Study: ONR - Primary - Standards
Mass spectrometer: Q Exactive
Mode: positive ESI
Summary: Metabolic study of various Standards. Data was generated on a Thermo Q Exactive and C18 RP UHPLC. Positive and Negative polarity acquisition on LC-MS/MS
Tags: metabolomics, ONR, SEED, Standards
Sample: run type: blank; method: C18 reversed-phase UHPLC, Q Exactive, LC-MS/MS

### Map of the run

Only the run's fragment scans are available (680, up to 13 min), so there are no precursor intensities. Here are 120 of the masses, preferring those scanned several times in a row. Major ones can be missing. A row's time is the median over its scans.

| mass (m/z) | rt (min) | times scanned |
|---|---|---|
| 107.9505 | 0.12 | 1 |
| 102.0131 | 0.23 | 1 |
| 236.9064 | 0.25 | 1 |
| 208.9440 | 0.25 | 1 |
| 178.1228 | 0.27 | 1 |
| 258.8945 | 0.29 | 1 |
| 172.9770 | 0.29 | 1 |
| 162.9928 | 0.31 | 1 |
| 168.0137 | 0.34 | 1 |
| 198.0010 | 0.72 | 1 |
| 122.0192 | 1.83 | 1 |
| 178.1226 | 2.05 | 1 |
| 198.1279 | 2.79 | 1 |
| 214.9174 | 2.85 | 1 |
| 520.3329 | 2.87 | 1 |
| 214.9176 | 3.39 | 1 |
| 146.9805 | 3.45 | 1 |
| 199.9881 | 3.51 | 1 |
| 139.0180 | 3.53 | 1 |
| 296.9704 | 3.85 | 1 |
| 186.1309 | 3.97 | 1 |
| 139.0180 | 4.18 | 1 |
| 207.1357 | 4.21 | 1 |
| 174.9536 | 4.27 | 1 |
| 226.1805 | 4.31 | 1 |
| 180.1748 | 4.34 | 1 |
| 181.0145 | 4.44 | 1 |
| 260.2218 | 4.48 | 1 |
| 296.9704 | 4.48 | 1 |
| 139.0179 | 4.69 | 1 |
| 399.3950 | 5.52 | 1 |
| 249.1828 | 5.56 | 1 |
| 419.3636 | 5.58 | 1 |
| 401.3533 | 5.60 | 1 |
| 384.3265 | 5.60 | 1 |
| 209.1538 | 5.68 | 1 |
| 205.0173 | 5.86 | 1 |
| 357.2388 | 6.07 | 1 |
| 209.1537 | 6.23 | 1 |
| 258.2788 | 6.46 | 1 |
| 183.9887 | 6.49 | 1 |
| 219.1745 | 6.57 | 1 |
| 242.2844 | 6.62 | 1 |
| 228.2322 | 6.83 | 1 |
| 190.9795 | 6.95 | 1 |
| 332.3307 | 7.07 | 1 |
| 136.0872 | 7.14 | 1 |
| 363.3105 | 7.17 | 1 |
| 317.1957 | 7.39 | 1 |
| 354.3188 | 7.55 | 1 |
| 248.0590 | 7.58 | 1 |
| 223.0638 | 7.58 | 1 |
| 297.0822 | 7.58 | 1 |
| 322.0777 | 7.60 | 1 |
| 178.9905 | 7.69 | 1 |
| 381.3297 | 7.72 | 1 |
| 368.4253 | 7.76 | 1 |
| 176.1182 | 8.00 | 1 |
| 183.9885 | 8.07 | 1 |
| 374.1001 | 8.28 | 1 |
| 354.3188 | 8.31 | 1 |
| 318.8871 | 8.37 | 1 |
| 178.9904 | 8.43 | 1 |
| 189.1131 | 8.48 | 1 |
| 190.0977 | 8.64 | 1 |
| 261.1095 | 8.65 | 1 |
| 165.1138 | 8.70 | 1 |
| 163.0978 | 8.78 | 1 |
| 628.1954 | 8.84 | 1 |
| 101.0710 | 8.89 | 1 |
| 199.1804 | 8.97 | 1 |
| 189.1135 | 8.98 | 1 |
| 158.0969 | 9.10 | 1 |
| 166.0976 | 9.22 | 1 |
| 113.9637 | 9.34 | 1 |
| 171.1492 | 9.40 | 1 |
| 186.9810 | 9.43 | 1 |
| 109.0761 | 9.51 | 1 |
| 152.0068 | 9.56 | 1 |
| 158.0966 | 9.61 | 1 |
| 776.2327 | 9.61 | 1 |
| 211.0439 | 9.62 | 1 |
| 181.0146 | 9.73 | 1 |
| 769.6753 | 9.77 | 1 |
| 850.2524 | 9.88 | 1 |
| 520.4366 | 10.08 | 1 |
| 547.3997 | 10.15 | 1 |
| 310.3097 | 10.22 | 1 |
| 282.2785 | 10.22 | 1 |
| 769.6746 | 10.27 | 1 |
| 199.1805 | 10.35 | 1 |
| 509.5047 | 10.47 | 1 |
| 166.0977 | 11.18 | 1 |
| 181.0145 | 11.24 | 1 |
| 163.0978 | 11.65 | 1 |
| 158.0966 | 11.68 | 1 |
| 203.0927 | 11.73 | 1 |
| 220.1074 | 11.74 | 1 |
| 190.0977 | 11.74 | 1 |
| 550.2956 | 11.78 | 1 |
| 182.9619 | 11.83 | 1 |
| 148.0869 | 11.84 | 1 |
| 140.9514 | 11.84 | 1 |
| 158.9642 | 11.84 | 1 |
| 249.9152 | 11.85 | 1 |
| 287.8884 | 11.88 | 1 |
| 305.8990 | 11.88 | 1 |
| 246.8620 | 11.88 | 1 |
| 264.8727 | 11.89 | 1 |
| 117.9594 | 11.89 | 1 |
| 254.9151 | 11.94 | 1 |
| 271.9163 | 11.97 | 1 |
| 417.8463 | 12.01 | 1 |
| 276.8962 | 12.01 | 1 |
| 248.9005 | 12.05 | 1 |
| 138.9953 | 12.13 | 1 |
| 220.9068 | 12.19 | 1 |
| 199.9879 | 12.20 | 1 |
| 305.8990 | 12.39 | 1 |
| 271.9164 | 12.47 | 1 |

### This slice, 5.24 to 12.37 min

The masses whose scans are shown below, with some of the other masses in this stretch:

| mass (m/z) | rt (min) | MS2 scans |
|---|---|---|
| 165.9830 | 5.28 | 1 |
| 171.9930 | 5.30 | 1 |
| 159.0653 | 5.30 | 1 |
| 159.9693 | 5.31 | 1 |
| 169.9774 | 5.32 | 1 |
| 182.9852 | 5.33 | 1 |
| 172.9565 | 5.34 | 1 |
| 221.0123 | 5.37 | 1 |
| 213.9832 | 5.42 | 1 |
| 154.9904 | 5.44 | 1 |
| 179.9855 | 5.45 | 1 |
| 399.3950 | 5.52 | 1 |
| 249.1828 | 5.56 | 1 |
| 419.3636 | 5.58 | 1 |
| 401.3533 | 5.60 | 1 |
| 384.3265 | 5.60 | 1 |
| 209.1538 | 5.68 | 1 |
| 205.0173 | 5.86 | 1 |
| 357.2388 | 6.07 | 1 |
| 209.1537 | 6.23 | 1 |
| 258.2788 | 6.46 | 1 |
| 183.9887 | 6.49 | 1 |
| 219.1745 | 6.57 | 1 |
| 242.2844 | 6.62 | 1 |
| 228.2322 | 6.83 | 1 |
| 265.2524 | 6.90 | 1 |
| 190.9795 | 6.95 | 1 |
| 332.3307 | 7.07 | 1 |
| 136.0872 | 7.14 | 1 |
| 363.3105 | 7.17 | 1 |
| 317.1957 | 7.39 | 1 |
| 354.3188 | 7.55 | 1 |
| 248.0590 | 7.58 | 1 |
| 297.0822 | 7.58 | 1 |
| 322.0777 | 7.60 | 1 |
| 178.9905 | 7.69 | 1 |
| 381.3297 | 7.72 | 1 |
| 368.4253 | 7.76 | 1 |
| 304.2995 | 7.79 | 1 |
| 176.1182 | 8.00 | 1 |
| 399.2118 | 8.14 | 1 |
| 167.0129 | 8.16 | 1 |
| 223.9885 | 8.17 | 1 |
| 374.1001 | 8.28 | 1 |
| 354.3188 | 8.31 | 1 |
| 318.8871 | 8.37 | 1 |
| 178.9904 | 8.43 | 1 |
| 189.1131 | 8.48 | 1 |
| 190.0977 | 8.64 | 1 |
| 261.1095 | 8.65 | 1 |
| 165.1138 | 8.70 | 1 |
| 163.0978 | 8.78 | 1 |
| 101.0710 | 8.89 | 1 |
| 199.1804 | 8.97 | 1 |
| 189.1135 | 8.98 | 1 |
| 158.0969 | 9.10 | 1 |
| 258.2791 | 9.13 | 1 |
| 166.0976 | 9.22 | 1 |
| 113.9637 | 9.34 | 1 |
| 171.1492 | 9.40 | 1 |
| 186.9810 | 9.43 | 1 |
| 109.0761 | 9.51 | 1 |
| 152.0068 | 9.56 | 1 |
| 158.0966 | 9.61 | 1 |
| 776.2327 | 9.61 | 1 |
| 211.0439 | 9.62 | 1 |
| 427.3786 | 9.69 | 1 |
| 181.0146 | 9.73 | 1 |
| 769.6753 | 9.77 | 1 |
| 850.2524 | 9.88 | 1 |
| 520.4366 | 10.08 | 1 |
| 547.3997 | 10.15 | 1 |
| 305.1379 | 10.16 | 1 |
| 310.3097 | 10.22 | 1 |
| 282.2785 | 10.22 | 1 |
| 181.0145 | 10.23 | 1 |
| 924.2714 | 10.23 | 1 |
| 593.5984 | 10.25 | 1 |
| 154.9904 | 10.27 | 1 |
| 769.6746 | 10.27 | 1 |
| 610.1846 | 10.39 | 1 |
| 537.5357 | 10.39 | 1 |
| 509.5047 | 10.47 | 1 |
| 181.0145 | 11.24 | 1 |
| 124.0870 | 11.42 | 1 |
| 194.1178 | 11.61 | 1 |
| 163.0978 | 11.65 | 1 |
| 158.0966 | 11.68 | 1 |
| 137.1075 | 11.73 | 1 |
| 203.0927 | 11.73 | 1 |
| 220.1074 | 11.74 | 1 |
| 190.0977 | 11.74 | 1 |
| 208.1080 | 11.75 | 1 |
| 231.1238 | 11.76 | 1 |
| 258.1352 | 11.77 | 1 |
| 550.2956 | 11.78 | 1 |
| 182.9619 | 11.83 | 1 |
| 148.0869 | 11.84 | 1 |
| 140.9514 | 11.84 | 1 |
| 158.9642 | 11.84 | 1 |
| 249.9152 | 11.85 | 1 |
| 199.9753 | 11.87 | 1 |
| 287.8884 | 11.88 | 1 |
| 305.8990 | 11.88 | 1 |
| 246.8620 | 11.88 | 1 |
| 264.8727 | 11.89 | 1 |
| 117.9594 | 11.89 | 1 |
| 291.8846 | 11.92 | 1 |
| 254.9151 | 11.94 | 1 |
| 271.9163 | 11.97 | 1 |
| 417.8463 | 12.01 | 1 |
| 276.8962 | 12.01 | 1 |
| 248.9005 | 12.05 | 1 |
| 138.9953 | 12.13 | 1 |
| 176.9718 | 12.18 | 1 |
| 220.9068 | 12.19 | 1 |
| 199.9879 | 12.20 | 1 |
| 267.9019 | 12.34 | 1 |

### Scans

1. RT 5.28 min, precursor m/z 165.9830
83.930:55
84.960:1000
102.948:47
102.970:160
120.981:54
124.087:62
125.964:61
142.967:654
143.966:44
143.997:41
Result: Reads as inorganic or metal-containing ion.

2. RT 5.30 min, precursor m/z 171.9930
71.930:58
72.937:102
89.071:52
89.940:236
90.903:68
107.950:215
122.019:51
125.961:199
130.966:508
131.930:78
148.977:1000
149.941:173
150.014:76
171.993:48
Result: Reads as inorganic or metal-containing ion.

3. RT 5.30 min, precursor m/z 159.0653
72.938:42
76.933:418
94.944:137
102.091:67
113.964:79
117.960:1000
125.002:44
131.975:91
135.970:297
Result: Reads as inorganic or metal-containing ion.

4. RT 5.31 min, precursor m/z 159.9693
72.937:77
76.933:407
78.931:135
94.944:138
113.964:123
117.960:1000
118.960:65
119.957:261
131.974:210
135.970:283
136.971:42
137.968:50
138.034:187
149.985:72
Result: Reads as inorganic or metal-containing ion.

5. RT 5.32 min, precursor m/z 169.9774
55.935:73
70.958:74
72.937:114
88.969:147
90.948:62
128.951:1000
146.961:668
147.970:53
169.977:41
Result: Reads as inorganic or metal-containing ion.

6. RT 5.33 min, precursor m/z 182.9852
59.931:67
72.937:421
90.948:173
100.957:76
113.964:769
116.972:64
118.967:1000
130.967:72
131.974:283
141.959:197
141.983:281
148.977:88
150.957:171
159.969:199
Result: Reads as inorganic or metal-containing ion.

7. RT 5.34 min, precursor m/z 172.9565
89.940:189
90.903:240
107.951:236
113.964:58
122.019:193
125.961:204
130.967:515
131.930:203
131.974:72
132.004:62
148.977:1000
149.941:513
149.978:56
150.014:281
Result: Reads as inorganic or metal-containing ion.

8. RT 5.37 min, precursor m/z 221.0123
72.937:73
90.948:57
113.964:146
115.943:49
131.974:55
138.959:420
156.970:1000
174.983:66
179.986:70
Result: Reads as inorganic or metal-containing ion.

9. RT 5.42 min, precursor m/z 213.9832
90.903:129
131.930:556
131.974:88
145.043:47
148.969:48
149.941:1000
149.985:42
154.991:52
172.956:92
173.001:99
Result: Reads as inorganic or metal-containing ion.

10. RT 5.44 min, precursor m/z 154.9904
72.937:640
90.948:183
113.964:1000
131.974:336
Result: Reads as inorganic or metal-containing ion.

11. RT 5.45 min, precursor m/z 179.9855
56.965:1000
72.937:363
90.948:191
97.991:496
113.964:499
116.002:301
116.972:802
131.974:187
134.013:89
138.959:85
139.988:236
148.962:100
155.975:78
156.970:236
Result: Reads as inorganic or metal-containing ion.

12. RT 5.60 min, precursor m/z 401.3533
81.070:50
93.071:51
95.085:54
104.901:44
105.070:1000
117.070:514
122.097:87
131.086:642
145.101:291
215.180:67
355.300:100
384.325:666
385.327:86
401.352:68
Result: Composition C26H45N2O+; not identified further.
Peaks: 81.070 C6H9+; 93.071 C7H9+; 95.085 C7H11+; 105.070 C8H9+; 117.070 C9H9+; 122.097 C8H12N+; 131.086 C10H11+; 145.101 C11H13+; 215.180 C16H23+; 355.300 C25H39O+ (CH6N2 lost); 384.325 C26H42NO+ (NH3 lost); 401.352 precursor

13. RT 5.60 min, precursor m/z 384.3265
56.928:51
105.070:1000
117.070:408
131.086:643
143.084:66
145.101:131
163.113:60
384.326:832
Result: Composition C26H42NO+; not identified further.
Peaks: 105.070 C8H9+; 117.070 C9H9+; 131.086 C10H11+; 145.101 C11H13+; 384.326 precursor

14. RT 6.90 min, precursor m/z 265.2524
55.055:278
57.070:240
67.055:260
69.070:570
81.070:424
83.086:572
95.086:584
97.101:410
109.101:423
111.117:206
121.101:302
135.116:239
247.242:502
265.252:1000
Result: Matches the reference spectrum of FA 18:1: C18H34O2, ion [M+H-H2O]+.
Peaks: 55.055 C4H7+; 57.070 C4H9+; 67.055 C5H7+; 69.070 C5H9+; 81.070 C6H9+; 83.086 C6H11+; 95.086 C7H11+; 97.101 C7H13+; 109.101 C8H13+; 111.117 C8H15+; 121.101 C9H13+; 135.116 C10H15+; 247.242 C18H31+ (H2O lost); 265.252 precursor

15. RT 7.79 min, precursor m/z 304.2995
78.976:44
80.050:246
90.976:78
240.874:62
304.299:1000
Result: Composition C21H38N+; not identified further.
Peaks: 80.050 C5H6N+; 304.299 precursor

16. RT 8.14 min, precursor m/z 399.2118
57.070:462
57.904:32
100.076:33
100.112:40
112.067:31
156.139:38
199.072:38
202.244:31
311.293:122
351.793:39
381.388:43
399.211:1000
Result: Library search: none. No confident formula.

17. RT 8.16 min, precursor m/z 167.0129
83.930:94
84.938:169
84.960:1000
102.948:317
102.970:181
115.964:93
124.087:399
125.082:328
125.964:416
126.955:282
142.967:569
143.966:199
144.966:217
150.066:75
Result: Reads as inorganic or metal-containing ion.

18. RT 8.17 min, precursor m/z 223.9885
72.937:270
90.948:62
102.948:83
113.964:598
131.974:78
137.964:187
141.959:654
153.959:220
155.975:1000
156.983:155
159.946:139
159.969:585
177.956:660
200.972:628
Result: Reads as inorganic or metal-containing ion.

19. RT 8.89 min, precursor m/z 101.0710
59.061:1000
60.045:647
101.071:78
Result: Composition C4H9N2O+; not identified further.
Peaks: 59.061 C2H7N2+ (C2H2O lost); 60.045 C2H6NO+ (C2H3N lost); 101.071 precursor

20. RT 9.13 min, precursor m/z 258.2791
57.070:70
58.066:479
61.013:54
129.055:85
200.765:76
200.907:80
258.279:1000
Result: Composition C16H36NO+; not identified further.
Peaks: 57.070 C4H9+; 58.066 C3H8N+; 258.279 precursor

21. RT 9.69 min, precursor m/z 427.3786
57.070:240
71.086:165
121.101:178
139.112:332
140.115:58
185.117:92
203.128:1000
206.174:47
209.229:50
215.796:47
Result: C26H51O4+; most likely C26H50O4 as [M+H]+. No structure assigned.
Peaks: 57.070 C4H9+; 71.086 C5H11+; 121.101 C9H13+; 139.112 C9H15O+; 185.117 C10H17O3+; 203.128 C10H19O4+

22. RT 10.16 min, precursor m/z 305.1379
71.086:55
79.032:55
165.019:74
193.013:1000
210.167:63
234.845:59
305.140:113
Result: Best ion formula, uncertain: C17H21O5+. A better scan would help confirm this.
Peaks: 71.086 C5H11+; 165.019 C8H5O4+; 193.013 C9H5O5+; 305.140 precursor
Possible structures for C17H20O5 [M+H]+ (probability): 2-ethylhexyl 1,3-dioxo-2-benzofuran-5-carboxylate, CCCCC(CC)COC(=O)c1ccc2c(c1)C(=O)OC2=O (0.19); octyl 1,3-dioxo-2-benzofuran-5-carboxylate, CCCCCCCCOC(=O)c1ccc2c(c1)C(=O)OC2=O (0.08); octan-3-yl 1,3-dioxo-2-benzofuran-5-carboxylate, CCCCCC(CC)OC(=O)c1ccc2c(c1)C(=O)OC2=O (0.03); not listed (0.70)

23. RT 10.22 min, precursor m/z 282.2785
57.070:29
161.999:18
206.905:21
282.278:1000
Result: Best ion formula, uncertain: C18H36NO+. A better scan would help confirm this.

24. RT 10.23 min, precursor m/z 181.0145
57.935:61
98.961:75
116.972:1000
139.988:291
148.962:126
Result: Reads as inorganic or metal-containing ion.

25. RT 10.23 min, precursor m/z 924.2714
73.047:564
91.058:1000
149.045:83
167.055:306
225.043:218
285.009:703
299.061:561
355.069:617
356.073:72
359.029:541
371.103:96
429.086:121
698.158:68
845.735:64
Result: Reads as siloxane background ion.

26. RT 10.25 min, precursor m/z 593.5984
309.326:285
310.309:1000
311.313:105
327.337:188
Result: [M+H]+ of C38H76N2O2; probably CCCCCCCCCCCCCCCCCC(=O)NCCNC(=O)CCCCCCCCCCCCCCCCC or a near isomer.
Peaks: 309.326 C20H41N2+; 310.309 C20H40NO+; 327.337 C20H43N2O+

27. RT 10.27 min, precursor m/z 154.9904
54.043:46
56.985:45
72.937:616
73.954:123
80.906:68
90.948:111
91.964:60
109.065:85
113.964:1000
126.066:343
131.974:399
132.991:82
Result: Reads as inorganic or metal-containing ion.

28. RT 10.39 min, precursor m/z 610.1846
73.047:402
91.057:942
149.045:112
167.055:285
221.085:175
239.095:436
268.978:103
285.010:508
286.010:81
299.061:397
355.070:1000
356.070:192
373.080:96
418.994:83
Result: Reads as siloxane background ion.

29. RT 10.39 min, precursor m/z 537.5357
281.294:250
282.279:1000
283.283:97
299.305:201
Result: [M+H]+ of C34H68N2O2; a weak lead is N-[2-(hexadecanoylamino)ethyl]hexadecanamide, CCCCCCCCCCCCCCCC(=O)NCCNC(=O)CCCCCCCCCCCCCCC or something close to it.
Peaks: 281.294 C18H37N2+; 282.279 C18H36NO+; 299.305 C18H39N2O+

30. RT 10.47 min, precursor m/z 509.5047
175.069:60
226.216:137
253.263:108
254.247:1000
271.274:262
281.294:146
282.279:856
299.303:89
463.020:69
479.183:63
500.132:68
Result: C32H65N2O2+; most likely C32H64N2O2 as [M+H]+. No structure assigned. Likely class: Fatty Acyls.
Peaks: 226.216 C14H28NO+; 253.263 C16H33N2+; 254.247 C16H32NO+; 271.274 C16H35N2O+; 281.294 C18H37N2+; 282.279 C18H36NO+
Possible structures for C32H64N2O2 [M+H]+ (probability): N-[2-(tetradecanoylamino)ethyl]hexadecanamide, CCCCCCCCCCCCCCCC(=O)NCCNC(=O)CCCCCCCCCCCCC (0.50); not listed (0.50)

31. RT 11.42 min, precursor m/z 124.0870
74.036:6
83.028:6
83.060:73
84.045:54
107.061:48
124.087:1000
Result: Composition C6H10N3+; not identified further.
Peaks: 83.060 C4H7N2+ (C2H3N lost); 107.061 C6H7N2+ (NH3 lost); 124.087 precursor

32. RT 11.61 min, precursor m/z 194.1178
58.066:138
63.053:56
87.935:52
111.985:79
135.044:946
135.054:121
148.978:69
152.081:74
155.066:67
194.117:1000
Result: C11H16NO2+; most likely C11H15NO2 as [M+H]+. No structure assigned.
Peaks: 58.066 C3H8N+; 135.044 C8H7O2+ (C3H9N lost); 194.117 precursor
Possible structures for C11H15NO2 [M+H]+ (probability): 1,3-Benzodioxolylbutanamine, CCC(N)Cc1ccc2c(c1)OCO2 (0.09); CNC(C)Cc1cccc(C(=O)O)c1 (in silico) (0.03); not listed (0.88)

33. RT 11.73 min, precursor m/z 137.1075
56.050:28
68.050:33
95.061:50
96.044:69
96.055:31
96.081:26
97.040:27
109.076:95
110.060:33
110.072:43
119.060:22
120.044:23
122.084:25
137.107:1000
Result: Composition C8H13N2+; not identified further.
Peaks: 56.050 C3H6N+ (C5H7N lost); 68.050 C4H6N+ (C4H7N lost); 95.061 C5H7N2+ (C3H6 lost); 96.081 C6H10N+ (C2H3N lost); 109.076 C6H9N2+ (C2H4 lost); 122.084 C7H10N2+•; 137.107 precursor
Possible structures for C8H12N2 [M+H]+ (probability): 2-ethyl-3,5-dimethylpyrazine, CCc1ncc(C)nc1C (0.14); 2,3,5,6-Tetramethylpyrazine, Cc1nc(C)c(C)nc1C (0.06); 3-Ethyl-2,5-dimethylpyrazine, CCc1nc(C)cnc1C (0.06); 2-Isopropyl-5-methylpyrazine, Cc1cnc(C(C)C)cn1 (0.04); 5-Ethyl-2,3-dimethylpyrazine, CCc1cnc(C)c(C)n1 (0.03); not listed (0.67)

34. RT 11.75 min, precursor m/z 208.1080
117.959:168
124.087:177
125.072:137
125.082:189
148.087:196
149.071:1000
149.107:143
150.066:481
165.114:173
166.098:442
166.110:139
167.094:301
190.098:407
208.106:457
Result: C10H14N3O2+; most likely C10H13N3O2 as [M+H]+. No structure assigned.
Peaks: 124.087 C6H10N3+ (C4H4O2 lost); 125.072 C6H9N2O+ (C4H5NO lost); 148.087 C8H10N3+ (C2H4O2 lost); 149.071 C8H9N2O+ (C2H5NO lost); 149.107 C9H13N2+ (CHNO2 lost); 150.066 C7H8N3O+ (C3H6O lost); 166.098 C8H12N3O+ (C2H2O lost); 166.110 C9H14N2O+•; 167.094 C9H13NO2+•; 190.098 C10H12N3O+ (H2O lost); 208.106 precursor

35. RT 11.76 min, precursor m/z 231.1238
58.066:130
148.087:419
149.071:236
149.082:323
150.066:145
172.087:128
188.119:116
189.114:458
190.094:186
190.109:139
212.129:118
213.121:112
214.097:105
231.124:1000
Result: Composition C12H15N4O+; not identified further.
Peaks: 58.066 C3H8N+; 148.087 C8H10N3+ (C4H5NO lost); 149.071 C8H9N2O+ (C4H6N2 lost); 149.082 C7H9N4+ (C5H6O lost); 150.066 C7H8N3O+ (C5H7N lost); 172.087 C10H10N3+ (C2H5NO lost); 188.119 C11H14N3+ (HNCO lost); 189.114 C10H13N4+ (C2H2O lost); 190.109 C11H14N2O+•; 214.097 C12H12N3O+ (NH3 lost); 231.124 precursor

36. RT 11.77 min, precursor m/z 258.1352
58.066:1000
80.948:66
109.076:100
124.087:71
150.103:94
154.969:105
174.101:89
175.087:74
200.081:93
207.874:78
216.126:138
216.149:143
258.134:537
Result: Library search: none. No confident formula.

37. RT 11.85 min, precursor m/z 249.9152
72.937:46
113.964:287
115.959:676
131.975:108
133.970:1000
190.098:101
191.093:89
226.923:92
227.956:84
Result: Reads as inorganic or metal-containing ion.

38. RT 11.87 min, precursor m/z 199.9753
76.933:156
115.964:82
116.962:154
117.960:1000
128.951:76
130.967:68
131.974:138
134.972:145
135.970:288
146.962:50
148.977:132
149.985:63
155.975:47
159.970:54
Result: Reads as inorganic or metal-containing ion.

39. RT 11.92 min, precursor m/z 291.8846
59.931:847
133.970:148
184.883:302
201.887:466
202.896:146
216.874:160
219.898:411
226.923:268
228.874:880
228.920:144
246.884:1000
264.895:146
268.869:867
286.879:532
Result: Reads as inorganic or metal-containing ion.

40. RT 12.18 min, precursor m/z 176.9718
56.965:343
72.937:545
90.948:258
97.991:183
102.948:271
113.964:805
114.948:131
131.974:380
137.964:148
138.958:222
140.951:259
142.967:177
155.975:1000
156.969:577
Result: Reads as inorganic or metal-containing ion.

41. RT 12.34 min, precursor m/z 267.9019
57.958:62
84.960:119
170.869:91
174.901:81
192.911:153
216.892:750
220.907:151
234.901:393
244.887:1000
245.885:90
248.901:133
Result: Reads as inorganic or metal-containing ion.

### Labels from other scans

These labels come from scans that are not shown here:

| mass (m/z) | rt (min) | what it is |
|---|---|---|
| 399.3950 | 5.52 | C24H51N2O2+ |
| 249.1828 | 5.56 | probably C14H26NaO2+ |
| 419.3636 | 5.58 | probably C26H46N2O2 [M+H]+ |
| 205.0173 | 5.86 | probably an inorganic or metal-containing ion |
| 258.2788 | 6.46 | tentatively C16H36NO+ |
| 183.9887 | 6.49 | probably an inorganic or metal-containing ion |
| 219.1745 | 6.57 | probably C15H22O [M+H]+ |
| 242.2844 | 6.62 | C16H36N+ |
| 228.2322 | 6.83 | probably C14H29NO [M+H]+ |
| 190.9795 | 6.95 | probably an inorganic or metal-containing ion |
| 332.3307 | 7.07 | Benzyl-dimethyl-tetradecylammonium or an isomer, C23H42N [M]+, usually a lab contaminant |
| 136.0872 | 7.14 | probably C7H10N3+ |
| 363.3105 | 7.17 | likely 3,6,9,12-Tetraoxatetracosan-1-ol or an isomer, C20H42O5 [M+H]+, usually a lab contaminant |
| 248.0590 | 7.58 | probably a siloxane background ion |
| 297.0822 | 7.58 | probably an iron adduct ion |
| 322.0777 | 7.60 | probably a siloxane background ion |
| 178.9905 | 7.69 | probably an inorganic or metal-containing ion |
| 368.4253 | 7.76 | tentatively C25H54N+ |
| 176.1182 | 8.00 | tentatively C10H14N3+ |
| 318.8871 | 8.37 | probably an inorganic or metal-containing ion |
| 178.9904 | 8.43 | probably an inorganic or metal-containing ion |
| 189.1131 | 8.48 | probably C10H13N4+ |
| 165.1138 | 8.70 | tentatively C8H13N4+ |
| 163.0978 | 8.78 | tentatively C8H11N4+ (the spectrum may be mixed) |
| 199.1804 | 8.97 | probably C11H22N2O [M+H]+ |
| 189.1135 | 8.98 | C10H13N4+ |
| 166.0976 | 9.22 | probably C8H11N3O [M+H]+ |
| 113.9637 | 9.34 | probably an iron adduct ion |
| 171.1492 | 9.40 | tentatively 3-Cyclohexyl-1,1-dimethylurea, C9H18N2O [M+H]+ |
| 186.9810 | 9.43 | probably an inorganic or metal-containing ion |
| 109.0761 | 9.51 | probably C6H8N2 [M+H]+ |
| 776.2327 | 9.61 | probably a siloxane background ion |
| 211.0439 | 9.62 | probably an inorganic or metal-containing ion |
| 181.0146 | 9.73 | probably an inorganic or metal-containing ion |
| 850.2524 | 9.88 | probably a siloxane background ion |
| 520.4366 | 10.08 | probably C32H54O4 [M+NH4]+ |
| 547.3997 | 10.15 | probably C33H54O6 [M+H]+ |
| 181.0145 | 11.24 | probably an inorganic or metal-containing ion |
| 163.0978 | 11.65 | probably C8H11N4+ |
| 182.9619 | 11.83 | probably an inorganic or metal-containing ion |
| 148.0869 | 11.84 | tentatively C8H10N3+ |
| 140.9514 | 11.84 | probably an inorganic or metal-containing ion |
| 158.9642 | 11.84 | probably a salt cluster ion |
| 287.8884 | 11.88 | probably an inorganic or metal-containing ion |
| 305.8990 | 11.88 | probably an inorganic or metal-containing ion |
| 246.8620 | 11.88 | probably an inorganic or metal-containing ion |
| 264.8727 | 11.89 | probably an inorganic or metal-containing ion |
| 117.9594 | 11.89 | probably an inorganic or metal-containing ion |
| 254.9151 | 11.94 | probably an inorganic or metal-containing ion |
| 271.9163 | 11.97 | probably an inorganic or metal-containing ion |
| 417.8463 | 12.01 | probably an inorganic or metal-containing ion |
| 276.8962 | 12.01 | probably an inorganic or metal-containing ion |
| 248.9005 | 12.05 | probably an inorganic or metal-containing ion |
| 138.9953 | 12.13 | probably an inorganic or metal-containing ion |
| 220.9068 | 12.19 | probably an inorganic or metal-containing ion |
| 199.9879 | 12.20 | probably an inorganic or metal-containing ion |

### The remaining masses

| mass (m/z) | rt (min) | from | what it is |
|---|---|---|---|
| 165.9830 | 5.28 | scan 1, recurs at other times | probably an inorganic or metal-containing ion (perhaps background, or a peak's tail) |
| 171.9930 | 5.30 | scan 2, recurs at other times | probably an inorganic or metal-containing ion (perhaps background, or a peak's tail) |
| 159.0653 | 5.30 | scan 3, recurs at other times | probably an inorganic or metal-containing ion (perhaps background, or a peak's tail) |
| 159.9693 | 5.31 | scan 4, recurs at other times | probably an inorganic or metal-containing ion (perhaps background, or a peak's tail) |
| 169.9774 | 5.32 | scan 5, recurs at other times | probably an inorganic or metal-containing ion (perhaps background, or a peak's tail) |
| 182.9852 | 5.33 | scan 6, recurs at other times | probably an inorganic or metal-containing ion (perhaps background, or a peak's tail) |
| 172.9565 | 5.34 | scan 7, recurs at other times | probably an inorganic or metal-containing ion (perhaps background, or a peak's tail) |
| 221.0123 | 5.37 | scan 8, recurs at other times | probably an inorganic or metal-containing ion (perhaps background, or a peak's tail) |
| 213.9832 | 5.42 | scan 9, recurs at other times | probably an inorganic or metal-containing ion (perhaps background, or a peak's tail) |
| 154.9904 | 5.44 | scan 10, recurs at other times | probably an inorganic or metal-containing ion (perhaps background, or a peak's tail) |
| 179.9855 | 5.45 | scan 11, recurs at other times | probably an inorganic or metal-containing ion (perhaps background, or a peak's tail) |
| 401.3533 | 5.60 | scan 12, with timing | probably [M+H-H2O]+ of the molecule that gives 419.3636 (C26H46N2O2) |
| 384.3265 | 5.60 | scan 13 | C26H42NO+ |
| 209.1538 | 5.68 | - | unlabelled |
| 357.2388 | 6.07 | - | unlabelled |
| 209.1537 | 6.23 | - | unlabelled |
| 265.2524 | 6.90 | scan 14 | putatively FA 18:1, C18H34O2 [M+H-H2O]+ |
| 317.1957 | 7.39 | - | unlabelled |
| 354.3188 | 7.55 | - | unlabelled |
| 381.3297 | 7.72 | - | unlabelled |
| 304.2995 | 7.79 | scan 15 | C21H38N+ |
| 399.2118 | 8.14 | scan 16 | unlabelled |
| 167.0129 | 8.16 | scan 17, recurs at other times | probably an inorganic or metal-containing ion (perhaps background, or a peak's tail) |
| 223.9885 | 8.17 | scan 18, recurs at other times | probably an inorganic or metal-containing ion (perhaps background, or a peak's tail) |
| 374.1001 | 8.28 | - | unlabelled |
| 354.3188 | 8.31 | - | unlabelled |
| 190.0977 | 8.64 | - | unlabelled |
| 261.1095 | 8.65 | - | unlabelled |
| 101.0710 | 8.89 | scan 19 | C4H9N2O+ |
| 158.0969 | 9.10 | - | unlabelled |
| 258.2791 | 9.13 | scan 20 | C16H36NO+ |
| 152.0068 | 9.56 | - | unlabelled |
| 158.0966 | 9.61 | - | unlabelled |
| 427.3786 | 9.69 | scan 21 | probably C26H50O4 [M+H]+ |
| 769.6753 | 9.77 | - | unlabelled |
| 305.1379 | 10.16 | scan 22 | tentatively C17H21O5+ |
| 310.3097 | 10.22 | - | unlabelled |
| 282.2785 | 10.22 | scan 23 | tentatively C18H36NO+ |
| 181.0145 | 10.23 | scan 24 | probably an inorganic or metal-containing ion |
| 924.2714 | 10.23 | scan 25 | probably a siloxane background ion |
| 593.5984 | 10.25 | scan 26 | likely CCCCCCCCCCCCCCCCCC(=O)NCCNC(=O)CCCCCCCCCCCCCCCCC or an isomer, C38H76N2O2 [M+H]+, usually a lab contaminant |
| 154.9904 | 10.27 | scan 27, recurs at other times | probably an inorganic or metal-containing ion (perhaps background, or a peak's tail) |
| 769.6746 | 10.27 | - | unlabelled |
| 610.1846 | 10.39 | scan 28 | probably a siloxane background ion |
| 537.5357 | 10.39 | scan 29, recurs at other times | tentatively N-[2-(hexadecanoylamino)ethyl]hexadecanamide or an isomer, C34H68N2O2 [M+H]+, usually a lab contaminant (perhaps background, or a peak's tail) |
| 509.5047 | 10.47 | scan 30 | probably C32H64N2O2 [M+H]+ |
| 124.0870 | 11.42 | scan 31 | C6H10N3+ |
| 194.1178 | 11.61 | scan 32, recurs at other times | probably C11H15NO2 [M+H]+ (perhaps background, or a peak's tail) |
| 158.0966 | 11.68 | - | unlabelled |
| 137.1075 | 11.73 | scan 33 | C8H13N2+ |
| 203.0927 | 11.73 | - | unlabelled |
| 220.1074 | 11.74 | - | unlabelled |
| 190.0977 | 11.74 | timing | probably [M+H-H2O]+ of the molecule that gives 208.1080 (C10H13N3O2) |
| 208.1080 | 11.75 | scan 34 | probably C10H13N3O2 [M+H]+ |
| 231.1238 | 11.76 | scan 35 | C12H15N4O+ |
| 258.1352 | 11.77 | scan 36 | unlabelled |
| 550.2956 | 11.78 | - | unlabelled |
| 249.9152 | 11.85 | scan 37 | probably an inorganic or metal-containing ion |
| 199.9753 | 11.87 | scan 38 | probably an inorganic or metal-containing ion |
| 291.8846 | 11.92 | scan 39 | probably an inorganic or metal-containing ion |
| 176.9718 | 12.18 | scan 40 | probably an inorganic or metal-containing ion |
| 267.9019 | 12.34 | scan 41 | probably an inorganic or metal-containing ion |

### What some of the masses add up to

- At 5.58 min, 2 masses probably come from one molecule, C26H46N2O2: 419.3636 [M+H]+ and 401.3533 [M+H-H2O]+.
- At 11.75 min, 2 masses probably come from one molecule, C10H13N3O2: 208.1080 [M+H]+ and 190.0977 [M+H-H2O]+.